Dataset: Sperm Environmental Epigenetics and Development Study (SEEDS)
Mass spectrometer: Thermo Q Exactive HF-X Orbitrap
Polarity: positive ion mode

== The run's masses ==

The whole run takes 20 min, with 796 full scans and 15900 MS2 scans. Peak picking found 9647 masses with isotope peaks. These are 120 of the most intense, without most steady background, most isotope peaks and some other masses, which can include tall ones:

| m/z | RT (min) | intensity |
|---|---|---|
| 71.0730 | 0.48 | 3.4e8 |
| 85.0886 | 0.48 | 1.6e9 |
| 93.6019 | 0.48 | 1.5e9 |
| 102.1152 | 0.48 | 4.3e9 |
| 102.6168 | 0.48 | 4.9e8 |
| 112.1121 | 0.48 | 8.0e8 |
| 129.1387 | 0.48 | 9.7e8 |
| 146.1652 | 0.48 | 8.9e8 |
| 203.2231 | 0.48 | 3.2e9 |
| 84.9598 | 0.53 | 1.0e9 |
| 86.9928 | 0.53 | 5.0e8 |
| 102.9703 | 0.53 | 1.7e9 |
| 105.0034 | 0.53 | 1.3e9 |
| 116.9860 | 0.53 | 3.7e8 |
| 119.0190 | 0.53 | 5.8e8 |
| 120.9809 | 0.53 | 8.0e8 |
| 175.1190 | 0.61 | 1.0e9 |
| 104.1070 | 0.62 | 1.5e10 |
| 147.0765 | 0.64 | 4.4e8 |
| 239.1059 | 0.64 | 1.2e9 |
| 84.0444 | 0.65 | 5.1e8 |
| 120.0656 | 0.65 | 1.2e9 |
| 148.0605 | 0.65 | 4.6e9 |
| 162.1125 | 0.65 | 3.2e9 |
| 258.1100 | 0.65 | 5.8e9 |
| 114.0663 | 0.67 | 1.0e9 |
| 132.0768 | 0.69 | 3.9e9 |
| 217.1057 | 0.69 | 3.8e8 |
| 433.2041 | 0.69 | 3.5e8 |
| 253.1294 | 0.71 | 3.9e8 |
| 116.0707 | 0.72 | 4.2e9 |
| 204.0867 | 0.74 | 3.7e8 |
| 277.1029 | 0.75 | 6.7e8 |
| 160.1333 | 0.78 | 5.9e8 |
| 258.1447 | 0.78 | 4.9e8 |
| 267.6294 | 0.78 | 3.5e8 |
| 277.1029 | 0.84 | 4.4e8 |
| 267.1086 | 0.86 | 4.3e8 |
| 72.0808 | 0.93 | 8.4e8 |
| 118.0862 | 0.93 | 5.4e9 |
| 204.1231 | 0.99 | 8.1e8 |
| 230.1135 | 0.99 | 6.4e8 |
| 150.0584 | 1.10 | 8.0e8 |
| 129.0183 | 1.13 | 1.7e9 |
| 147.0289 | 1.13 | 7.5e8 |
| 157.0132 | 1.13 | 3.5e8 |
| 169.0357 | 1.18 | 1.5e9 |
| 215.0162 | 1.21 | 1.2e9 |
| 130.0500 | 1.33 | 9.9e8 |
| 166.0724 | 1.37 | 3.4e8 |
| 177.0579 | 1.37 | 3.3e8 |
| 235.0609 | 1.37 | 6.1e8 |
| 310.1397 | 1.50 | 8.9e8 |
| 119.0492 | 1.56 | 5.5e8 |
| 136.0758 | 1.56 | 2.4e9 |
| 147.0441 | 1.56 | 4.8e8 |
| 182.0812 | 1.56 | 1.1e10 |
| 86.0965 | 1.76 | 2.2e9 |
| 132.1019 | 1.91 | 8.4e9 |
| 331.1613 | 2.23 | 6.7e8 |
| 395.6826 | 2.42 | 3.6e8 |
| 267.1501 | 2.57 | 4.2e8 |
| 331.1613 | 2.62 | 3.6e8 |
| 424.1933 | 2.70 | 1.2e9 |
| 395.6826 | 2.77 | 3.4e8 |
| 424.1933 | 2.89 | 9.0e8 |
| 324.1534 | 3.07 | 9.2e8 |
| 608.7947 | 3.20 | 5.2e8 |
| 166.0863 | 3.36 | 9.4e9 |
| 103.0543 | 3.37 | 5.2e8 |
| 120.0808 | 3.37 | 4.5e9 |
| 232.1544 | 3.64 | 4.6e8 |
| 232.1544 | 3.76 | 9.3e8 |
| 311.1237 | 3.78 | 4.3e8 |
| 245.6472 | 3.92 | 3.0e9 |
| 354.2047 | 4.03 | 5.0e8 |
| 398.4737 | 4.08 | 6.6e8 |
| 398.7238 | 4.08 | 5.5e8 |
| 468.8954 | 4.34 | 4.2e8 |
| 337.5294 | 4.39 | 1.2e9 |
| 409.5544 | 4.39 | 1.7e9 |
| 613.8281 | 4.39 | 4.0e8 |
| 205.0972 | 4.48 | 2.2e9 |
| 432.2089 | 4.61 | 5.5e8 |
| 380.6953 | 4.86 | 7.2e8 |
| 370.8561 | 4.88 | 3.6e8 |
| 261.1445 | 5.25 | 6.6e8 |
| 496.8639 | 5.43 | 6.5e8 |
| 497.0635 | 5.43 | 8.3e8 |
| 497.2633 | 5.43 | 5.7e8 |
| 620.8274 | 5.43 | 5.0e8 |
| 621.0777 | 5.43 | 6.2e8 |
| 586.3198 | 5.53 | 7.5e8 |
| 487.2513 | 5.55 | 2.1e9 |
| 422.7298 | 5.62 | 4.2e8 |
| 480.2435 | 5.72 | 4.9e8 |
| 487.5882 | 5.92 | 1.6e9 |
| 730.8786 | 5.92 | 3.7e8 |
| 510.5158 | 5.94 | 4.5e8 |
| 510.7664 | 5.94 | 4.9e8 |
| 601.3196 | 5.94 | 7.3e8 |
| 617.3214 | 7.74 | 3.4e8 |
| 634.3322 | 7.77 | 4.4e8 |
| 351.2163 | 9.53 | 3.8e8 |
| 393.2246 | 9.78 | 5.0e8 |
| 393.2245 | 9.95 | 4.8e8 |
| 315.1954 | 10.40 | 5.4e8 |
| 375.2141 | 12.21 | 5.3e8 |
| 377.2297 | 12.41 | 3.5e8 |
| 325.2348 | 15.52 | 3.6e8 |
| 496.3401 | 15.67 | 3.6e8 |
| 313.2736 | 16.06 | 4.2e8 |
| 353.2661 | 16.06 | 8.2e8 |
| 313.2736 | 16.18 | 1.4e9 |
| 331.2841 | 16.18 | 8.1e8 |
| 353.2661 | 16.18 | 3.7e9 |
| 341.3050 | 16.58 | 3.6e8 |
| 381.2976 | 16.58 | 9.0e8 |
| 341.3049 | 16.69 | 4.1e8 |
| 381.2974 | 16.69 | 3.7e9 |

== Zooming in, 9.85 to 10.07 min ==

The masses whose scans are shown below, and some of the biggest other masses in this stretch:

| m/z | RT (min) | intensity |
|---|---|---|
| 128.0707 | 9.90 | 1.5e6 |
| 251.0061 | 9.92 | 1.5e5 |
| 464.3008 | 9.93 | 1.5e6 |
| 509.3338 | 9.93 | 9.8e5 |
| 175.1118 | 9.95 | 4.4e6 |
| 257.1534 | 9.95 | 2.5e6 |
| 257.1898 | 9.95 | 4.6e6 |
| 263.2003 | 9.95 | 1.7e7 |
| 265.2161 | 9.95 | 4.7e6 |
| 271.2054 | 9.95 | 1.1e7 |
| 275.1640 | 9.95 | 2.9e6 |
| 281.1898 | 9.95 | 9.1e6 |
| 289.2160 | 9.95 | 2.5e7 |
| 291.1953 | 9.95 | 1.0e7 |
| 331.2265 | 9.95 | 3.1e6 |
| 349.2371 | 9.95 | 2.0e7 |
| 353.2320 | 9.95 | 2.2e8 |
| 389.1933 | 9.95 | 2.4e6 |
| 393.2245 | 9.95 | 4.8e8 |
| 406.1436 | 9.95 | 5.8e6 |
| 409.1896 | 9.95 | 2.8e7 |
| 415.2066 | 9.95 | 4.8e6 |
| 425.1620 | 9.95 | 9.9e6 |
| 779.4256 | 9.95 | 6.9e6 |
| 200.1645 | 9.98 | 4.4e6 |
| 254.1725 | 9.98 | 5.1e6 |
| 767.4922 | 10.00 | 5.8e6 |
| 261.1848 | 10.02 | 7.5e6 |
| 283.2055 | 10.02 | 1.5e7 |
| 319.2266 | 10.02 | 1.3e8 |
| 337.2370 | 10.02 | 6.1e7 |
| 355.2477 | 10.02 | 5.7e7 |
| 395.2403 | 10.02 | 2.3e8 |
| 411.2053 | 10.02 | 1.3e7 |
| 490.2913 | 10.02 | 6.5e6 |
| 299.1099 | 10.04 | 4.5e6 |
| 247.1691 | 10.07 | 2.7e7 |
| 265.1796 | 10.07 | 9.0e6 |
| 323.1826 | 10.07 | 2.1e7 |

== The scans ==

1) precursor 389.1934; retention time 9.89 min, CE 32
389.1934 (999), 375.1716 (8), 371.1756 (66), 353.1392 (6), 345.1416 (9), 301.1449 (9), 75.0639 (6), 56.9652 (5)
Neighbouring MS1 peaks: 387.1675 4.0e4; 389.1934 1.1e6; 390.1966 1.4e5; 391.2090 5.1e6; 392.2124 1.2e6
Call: Composition C20H30NaO6+; not identified further. This scan alone may not settle the call.

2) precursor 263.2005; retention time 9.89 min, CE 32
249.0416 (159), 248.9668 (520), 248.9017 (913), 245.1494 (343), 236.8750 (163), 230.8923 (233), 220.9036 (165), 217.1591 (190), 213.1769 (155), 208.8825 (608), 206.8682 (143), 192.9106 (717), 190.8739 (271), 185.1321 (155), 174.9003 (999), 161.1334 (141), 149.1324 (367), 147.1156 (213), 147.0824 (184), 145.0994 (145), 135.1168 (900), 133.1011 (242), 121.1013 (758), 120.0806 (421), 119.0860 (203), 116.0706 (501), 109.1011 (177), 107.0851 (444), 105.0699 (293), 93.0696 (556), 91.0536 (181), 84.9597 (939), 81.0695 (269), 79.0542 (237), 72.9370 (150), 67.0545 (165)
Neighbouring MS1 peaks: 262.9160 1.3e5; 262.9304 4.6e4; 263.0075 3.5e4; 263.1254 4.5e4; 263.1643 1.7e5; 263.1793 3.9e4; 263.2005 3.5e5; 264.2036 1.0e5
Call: Fragments with one fitting formula: 149.1324 C11H17+, 135.1168 C10H15+, 133.1011 C10H13+, 121.1013 C9H13+, 119.0860 C9H11+, 109.1011 C8H13+, 107.0851 C8H11+, 105.0699 C8H9+, 93.0696 C7H9+, 81.0695 C6H9+, 79.0542 C6H7+, 67.0545 C5H7+. The spectrum may be mixed.

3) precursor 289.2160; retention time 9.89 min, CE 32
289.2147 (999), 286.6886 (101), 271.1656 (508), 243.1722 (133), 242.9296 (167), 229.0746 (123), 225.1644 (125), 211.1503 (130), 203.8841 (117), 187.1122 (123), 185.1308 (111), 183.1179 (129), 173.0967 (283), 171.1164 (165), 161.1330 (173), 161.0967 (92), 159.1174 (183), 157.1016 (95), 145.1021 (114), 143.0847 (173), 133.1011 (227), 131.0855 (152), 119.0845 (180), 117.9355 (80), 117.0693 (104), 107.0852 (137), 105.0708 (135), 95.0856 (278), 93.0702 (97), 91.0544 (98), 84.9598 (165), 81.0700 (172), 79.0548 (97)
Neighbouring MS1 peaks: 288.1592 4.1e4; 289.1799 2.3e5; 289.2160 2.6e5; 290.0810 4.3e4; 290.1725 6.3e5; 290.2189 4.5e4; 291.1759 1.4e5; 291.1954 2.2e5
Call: Fragments with one fitting formula: 171.1164 C13H15+, 161.1330 C12H17+, 159.1174 C12H15+, 157.1016 C12H13+, 133.1011 C10H13+, 131.0855 C10H11+, 107.0852 C8H11+, 95.0856 C7H11+, 93.0702 C7H9+, 91.0544 C7H7+, 81.0700 C6H9+, 79.0548 C6H7+. Often a marker: 91.0544 (benzyl or tropylium); isomers are possible.

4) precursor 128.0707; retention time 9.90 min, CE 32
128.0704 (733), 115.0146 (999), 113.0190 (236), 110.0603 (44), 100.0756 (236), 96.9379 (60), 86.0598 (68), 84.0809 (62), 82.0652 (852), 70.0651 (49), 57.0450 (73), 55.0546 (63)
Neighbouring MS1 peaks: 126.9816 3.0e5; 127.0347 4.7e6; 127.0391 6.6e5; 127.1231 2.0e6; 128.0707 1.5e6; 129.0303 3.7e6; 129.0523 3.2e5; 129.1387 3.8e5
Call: Composition C6H10NO2+; not identified further.

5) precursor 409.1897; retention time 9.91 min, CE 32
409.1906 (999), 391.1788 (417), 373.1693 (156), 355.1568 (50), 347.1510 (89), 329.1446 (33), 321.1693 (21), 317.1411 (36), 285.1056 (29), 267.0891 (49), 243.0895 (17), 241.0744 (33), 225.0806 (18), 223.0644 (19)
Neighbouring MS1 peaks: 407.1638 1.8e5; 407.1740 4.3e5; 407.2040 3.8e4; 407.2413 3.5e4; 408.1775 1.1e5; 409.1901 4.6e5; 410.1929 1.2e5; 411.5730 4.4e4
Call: Reads as metal adduct ion.

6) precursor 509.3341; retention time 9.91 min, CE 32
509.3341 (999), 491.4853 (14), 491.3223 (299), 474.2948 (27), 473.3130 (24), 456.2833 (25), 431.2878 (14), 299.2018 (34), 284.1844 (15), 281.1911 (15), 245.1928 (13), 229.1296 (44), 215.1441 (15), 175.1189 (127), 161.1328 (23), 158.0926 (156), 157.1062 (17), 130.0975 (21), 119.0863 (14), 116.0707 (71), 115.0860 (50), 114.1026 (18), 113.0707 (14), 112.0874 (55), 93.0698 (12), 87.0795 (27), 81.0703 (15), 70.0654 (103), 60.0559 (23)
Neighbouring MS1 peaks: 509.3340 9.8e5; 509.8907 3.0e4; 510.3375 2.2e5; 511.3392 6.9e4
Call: Ion C26H45N4O6+, likely [M+H]+ of C26H44N4O6; structure open.
Structure candidates for C26H44N4O6 [M+H]+, most likely first:
  CCCCCC(O)C=CC1C(O)CC(=O)C1CC=CCCCC(=O)NC(CCCNC(=N)N)C(=O)O (in silico) (7%)
  CCCCCC(O)C=CC1OC2CC(O2)C1CC=CCCCC(=O)NC(CCCNC(=N)N)C(=O)O (in silico) (3%)
  other (90%)
Peak formulas, by exact mass:
  m/z 70.0654 C4H8N+
  m/z 81.0703 C6H9+
  m/z 93.0698 C7H9+
  m/z 112.0874 C5H10N3+
  m/z 113.0707 C5H9N2O+
  m/z 114.1026 C5H12N3+
  m/z 115.0860 C5H11N2O+
  m/z 116.0707 C5H10NO2+
  m/z 119.0863 C9H11+
  m/z 130.0975 C5H12N3O+
  m/z 158.0926 C6H12N3O2+
  m/z 161.1328 C12H17+
  m/z 175.1189 C6H15N4O2+
  m/z 215.1441 C15H19O+
  m/z 229.1296 C9H17N4O3+
  m/z 299.2018 C20H27O2+
  m/z 431.2878 C20H39N4O6+ (C6H6 lost)
  m/z 473.3130 C26H41N4O4+ (2 H2O lost)
  m/z 491.3223 C26H43N4O5+ (H2O lost)
  m/z 509.3341 C26H45N4O6+ (precursor)

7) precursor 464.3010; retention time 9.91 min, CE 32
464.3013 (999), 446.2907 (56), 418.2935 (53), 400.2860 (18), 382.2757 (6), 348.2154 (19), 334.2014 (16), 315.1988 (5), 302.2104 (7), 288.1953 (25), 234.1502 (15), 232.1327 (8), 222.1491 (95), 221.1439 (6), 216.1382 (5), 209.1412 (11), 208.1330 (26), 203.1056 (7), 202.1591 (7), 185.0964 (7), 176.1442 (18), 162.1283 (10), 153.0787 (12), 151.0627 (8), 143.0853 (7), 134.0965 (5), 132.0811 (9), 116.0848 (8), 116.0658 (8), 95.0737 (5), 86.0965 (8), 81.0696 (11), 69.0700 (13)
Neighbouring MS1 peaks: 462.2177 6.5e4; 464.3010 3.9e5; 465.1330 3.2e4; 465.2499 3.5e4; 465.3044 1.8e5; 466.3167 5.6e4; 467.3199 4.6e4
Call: Ion C26H42NO6+, likely [M+H]+ of C26H41NO6; structure open.
Peak formulas, by exact mass:
  m/z 69.0700 C5H9+
  m/z 81.0696 C6H9+
  m/z 86.0965 C5H12N+
  m/z 132.0811 C9H10N+
  m/z 134.0965 C9H12N+
  m/z 143.0853 C11H11+
  m/z 153.0787 C8H11NO2+•
  m/z 162.1283 C11H16N+
  m/z 176.1442 C12H18N+
  m/z 185.0964 C13H13O+
  m/z 202.1591 C14H20N+
  m/z 208.1330 C12H18NO2+
  m/z 209.1412 C12H19NO2+•
  m/z 216.1382 C14H18NO+
  m/z 222.1491 C13H20NO2+
  m/z 232.1327 C14H18NO2+
  m/z 288.1953 C18H26NO2+
  m/z 334.2014 C19H28NO4+
  m/z 382.2757 C25H36NO2+
  m/z 400.2860 C25H38NO3+ (CH2O2 + H2O lost)
  m/z 446.2907 C26H40NO5+ (H2O lost)
  m/z 464.3013 C26H42NO6+ (precursor)

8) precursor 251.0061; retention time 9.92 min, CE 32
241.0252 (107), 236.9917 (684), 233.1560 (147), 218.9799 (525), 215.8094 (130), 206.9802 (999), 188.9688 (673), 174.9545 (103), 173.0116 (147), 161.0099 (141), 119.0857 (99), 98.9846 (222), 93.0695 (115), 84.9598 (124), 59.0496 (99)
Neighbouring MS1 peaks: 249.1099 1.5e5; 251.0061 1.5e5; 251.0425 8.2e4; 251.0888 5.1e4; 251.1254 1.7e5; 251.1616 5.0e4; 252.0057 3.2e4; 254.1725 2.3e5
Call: Reads as inorganic or metal-containing ion. The spectrum may be mixed.

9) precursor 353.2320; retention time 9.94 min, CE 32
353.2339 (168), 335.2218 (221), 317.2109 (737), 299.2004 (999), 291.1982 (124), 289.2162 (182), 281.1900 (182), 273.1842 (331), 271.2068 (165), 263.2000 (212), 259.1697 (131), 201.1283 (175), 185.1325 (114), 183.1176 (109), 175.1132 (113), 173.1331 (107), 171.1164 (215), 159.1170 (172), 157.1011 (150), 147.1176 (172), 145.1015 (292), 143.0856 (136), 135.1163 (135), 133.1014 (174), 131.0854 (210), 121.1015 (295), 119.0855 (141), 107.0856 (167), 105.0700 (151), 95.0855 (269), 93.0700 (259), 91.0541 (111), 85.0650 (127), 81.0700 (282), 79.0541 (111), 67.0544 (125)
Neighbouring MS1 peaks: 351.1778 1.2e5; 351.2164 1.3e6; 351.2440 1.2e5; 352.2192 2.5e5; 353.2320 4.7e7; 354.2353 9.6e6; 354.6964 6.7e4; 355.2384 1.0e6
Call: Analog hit: 16,16-dimethyl Prostaglandin E1 | CCCCC(C)(C)C(O)C=CC1C(O)CC(=O)C1CCCCCCC(=O)O | [M+H]+ | delta -30.0470 | -C2H6. That gives C20H32O5 ([M+H]+). The scaffold is a hypothesis.
Peak formulas, by exact mass:
  m/z 79.0541 C6H7+
  m/z 81.0700 C6H9+
  m/z 91.0541 C7H7+
  m/z 93.0700 C7H9+
  m/z 95.0855 C7H11+
  m/z 105.0700 C8H9+
  m/z 107.0856 C8H11+
  m/z 121.1015 C9H13+
  m/z 131.0854 C10H11+
  m/z 133.1014 C10H13+
  m/z 135.1163 C10H15+
  m/z 143.0856 C11H11+
  m/z 145.1015 C11H13+
  m/z 147.1176 C11H15+
  m/z 157.1011 C12H13+
  m/z 159.1170 C12H15+
  m/z 171.1164 C13H15+
  m/z 173.1331 C13H17+
  m/z 183.1176 C14H15+
  m/z 185.1325 C14H17+
  m/z 271.2068 C19H27O+
  m/z 273.1842 C18H25O2+
  m/z 281.1900 C20H25O+
  m/z 299.2004 C20H27O2+ (3 H2O lost)
  m/z 317.2109 C20H29O3+ (2 H2O lost)
  m/z 335.2218 C20H31O4+ (H2O lost)
  m/z 353.2339 C20H33O5+ (precursor)

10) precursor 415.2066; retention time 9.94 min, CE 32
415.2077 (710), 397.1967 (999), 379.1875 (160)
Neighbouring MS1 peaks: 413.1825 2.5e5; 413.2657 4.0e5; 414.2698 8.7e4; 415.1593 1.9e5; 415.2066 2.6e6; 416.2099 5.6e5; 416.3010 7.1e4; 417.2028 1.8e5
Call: Mass differences fit H2O to 397.1967.

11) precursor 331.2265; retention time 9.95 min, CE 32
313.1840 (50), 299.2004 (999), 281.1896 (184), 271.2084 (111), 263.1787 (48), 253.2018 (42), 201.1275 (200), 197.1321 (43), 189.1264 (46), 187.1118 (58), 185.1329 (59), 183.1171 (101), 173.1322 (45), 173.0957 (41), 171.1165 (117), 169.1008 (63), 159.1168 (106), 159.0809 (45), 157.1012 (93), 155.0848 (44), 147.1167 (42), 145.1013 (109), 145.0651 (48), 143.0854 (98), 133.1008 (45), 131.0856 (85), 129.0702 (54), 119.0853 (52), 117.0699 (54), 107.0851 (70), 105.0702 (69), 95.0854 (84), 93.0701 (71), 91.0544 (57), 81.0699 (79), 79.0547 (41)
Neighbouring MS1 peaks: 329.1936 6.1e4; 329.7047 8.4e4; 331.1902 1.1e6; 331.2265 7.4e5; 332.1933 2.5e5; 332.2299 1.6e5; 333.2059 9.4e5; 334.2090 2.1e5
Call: Composition C21H31O3+; not identified further.
Peak formulas, by exact mass:
  m/z 79.0547 C6H7+
  m/z 81.0699 C6H9+
  m/z 91.0544 C7H7+
  m/z 93.0701 C7H9+
  m/z 95.0854 C7H11+
  m/z 105.0702 C8H9+
  m/z 107.0851 C8H11+
  m/z 117.0699 C9H9+
  m/z 119.0853 C9H11+
  m/z 129.0702 C10H9+
  m/z 131.0856 C10H11+
  m/z 133.1008 C10H13+
  m/z 143.0854 C11H11+
  m/z 145.0651 C10H9O+
  m/z 145.1013 C11H13+
  m/z 147.1167 C11H15+
  m/z 155.0848 C12H11+
  m/z 157.1012 C12H13+
  m/z 159.0809 C11H11O+
  m/z 159.1168 C12H15+
  m/z 169.1008 C13H13+
  m/z 171.1165 C13H15+
  m/z 173.0957 C12H13O+
  m/z 173.1322 C13H17+
  m/z 183.1171 C14H15+
  m/z 185.1329 C14H17+
  m/z 187.1118 C13H15O+
  m/z 197.1321 C15H17+
  m/z 201.1275 C14H17O+
  m/z 263.1787 C20H23+
  m/z 281.1896 C20H25O+
  m/z 299.2004 C20H27O2+ (CH4O lost)

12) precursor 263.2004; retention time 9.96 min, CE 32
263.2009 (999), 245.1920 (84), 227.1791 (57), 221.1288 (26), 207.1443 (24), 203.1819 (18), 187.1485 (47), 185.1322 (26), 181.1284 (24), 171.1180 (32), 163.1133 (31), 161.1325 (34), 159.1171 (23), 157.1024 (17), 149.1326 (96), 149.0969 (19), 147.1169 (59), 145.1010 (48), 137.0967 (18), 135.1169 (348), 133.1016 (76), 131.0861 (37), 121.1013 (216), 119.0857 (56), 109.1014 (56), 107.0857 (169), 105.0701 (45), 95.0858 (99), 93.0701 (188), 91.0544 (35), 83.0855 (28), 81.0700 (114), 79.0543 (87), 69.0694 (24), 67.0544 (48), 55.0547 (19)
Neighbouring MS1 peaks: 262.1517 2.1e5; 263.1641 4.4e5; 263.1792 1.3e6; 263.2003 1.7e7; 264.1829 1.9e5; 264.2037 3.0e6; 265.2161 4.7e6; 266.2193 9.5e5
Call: Comes out with scan 9, which has this ion among its fragments, so it may be a piece broken off in the ion source. Without that clue: Composition C17H27O2+; not identified further.
Peak formulas, by exact mass:
  m/z 55.0547 C4H7+
  m/z 67.0544 C5H7+
  m/z 69.0694 C5H9+
  m/z 79.0543 C6H7+
  m/z 81.0700 C6H9+
  m/z 83.0855 C6H11+
  m/z 91.0544 C7H7+
  m/z 93.0701 C7H9+
  m/z 95.0858 C7H11+
  m/z 105.0701 C8H9+
  m/z 107.0857 C8H11+
  m/z 109.1014 C8H13+
  m/z 119.0857 C9H11+
  m/z 121.1013 C9H13+
  m/z 131.0861 C10H11+
  m/z 133.1016 C10H13+
  m/z 135.1169 C10H15+
  m/z 137.0967 C9H13O+
  m/z 145.1010 C11H13+
  m/z 147.1169 C11H15+
  m/z 149.0969 C10H13O+
  m/z 149.1326 C11H17+
  m/z 159.1171 C12H15+
  m/z 161.1325 C12H17+
  m/z 185.1322 C14H17+
  m/z 187.1485 C14H19+ (C3H8O2 lost)
  m/z 227.1791 C17H23+ (2 H2O lost)
  m/z 263.2009 C17H27O2+ (precursor)

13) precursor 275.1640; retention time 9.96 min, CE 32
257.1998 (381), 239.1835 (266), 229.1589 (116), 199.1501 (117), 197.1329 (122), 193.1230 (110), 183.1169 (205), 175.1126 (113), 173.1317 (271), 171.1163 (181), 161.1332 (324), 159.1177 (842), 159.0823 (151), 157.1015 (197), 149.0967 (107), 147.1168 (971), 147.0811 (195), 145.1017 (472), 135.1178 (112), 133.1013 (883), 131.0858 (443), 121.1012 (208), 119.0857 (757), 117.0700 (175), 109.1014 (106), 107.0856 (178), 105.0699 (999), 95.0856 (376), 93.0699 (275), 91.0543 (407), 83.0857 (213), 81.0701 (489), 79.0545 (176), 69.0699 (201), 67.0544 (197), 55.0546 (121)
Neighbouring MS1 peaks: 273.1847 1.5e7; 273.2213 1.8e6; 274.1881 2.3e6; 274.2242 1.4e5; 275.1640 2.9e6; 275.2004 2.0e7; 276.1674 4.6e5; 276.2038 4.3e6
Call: Composition C17H23O3+; not identified further.
Peak formulas, by exact mass:
  m/z 55.0546 C4H7+
  m/z 67.0544 C5H7+
  m/z 69.0699 C5H9+
  m/z 79.0545 C6H7+
  m/z 81.0701 C6H9+
  m/z 83.0857 C6H11+
  m/z 91.0543 C7H7+
  m/z 93.0699 C7H9+
  m/z 95.0856 C7H11+
  m/z 105.0699 C8H9+
  m/z 107.0856 C8H11+
  m/z 109.1014 C8H13+
  m/z 117.0700 C9H9+
  m/z 119.0857 C9H11+
  m/z 121.1012 C9H13+
  m/z 131.0858 C10H11+
  m/z 133.1013 C10H13+
  m/z 135.1178 C10H15+
  m/z 145.1017 C11H13+
  m/z 147.0811 C10H11O+
  m/z 147.1168 C11H15+
  m/z 149.0967 C10H13O+
  m/z 157.1015 C12H13+
  m/z 159.1177 C12H15+
  m/z 161.1332 C12H17+
  m/z 171.1163 C13H15+
  m/z 173.1317 C13H17+
  m/z 175.1126 C12H15O+
  m/z 183.1169 C14H15+ (C3H8O3 lost)
  m/z 193.1230 C12H17O2+ (C5H6O lost)
  m/z 197.1329 C15H17+ (C2H6O3 lost)
  m/z 229.1589 C16H21O+ (CH2O2 lost)

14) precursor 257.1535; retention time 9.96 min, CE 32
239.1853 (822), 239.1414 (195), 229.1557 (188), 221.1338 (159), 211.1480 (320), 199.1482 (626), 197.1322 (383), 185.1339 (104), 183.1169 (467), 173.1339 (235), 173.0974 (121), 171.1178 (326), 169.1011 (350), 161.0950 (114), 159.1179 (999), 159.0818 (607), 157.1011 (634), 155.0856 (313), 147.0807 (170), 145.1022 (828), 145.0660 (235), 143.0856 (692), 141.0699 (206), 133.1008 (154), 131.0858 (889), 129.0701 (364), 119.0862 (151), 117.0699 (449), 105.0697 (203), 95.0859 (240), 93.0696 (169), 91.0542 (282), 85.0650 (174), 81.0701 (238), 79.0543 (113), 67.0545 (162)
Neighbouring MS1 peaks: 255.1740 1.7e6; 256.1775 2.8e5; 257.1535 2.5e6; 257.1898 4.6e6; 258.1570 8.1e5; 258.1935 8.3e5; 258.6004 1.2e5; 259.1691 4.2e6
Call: Composition C17H21O2+; not identified further.
Peak formulas, by exact mass:
  m/z 67.0545 C5H7+
  m/z 79.0543 C6H7+
  m/z 81.0701 C6H9+
  m/z 85.0650 C5H9O+
  m/z 91.0542 C7H7+
  m/z 93.0696 C7H9+
  m/z 95.0859 C7H11+
  m/z 105.0697 C8H9+
  m/z 117.0699 C9H9+
  m/z 119.0862 C9H11+
  m/z 129.0701 C10H9+
  m/z 131.0858 C10H11+
  m/z 133.1008 C10H13+
  m/z 141.0699 C11H9+
  m/z 143.0856 C11H11+
  m/z 145.1022 C11H13+
  m/z 147.0807 C10H11O+
  m/z 155.0856 C12H11+
  m/z 157.1011 C12H13+
  m/z 159.1179 C12H15+ (C5H6O2 lost)
  m/z 169.1011 C13H13+ (C4H8O2 lost)
  m/z 171.1178 C13H15+ (C4H6O2 lost)
  m/z 183.1169 C14H15+ (C3H6O2 lost)
  m/z 197.1322 C15H17+ (C2H4O2 lost)
  m/z 199.1482 C15H19+ (C2H2O2 lost)
  m/z 211.1480 C16H19+ (CH2O2 lost)

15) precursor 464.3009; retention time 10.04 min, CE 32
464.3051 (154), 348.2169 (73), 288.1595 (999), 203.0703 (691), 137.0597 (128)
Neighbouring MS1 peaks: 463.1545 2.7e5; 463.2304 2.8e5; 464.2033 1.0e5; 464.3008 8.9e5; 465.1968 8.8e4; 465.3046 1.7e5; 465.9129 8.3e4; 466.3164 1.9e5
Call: Best ion formula, uncertain: C26H42NO6+.
Peak formulas, by exact mass:
  m/z 137.0597 C8H9O2+
  m/z 203.0703 C12H11O3+
  m/z 288.1595 C17H22NO3+
  m/z 348.2169 C20H30NO4+
  m/z 464.3051 C26H42NO6+ (precursor)

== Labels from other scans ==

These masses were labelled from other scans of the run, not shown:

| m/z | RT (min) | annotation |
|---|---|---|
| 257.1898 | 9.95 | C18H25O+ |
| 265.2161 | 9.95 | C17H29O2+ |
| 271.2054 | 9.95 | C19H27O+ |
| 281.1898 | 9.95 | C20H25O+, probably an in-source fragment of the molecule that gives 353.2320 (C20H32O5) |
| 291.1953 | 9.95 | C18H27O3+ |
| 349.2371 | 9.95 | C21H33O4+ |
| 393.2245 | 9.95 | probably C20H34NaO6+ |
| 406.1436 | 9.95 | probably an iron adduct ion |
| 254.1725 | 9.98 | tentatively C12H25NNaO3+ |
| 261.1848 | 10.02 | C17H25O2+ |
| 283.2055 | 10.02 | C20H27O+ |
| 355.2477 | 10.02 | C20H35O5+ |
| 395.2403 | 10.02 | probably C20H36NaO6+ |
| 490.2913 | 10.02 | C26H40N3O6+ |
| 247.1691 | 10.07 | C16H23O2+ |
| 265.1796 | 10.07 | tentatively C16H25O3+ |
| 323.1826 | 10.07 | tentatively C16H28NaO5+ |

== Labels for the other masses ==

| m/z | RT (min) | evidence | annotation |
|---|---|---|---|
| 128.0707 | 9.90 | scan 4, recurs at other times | probably C6H10NO2+ (perhaps background, or a peak's tail) |
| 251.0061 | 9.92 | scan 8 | probably an inorganic or metal-containing ion |
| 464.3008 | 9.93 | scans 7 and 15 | probably C26H41NO6 [M+H]+ |
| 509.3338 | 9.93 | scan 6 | probably C26H44N4O6 [M+H]+ |
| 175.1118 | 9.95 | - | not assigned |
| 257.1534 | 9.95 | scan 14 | C17H21O2+ |
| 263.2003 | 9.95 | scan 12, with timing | C17H27O2+, probably an in-source fragment of the molecule that gives 353.2320 (C20H32O5) |
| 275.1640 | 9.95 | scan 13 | C17H23O3+ |
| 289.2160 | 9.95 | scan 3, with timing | probably an in-source fragment of the molecule that gives 353.2320 (C20H32O5) |
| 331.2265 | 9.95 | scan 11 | C21H31O3+ |
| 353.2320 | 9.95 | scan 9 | probably C20H32O5 [M+H]+ |
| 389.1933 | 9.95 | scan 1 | probably C20H30NaO6+ |
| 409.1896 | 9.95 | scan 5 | probably a metal adduct ion |
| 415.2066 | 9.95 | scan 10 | not assigned |
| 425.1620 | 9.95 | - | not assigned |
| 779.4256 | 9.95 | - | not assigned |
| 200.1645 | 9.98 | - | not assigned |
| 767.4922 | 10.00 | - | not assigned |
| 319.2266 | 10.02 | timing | probably [M+H-2H2O]+ of the molecule that gives 355.2477 (C20H34O5) |
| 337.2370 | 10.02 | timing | probably [M+H-H2O]+ of the molecule that gives 355.2477 (C20H34O5) |
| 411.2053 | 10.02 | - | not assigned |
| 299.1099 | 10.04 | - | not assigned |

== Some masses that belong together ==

- At 9.95 min, 4 masses probably come from one molecule, C20H32O5: 353.2320 [M+H]+, 263.2003 fragment, 281.1898 fragment and 289.2160 fragment.
- At 10.02 min, 3 masses probably come from one molecule, C20H34O5: 355.2477 [M+H]+, 337.2370 [M+H-H2O]+ and 319.2266 [M+H-2H2O]+.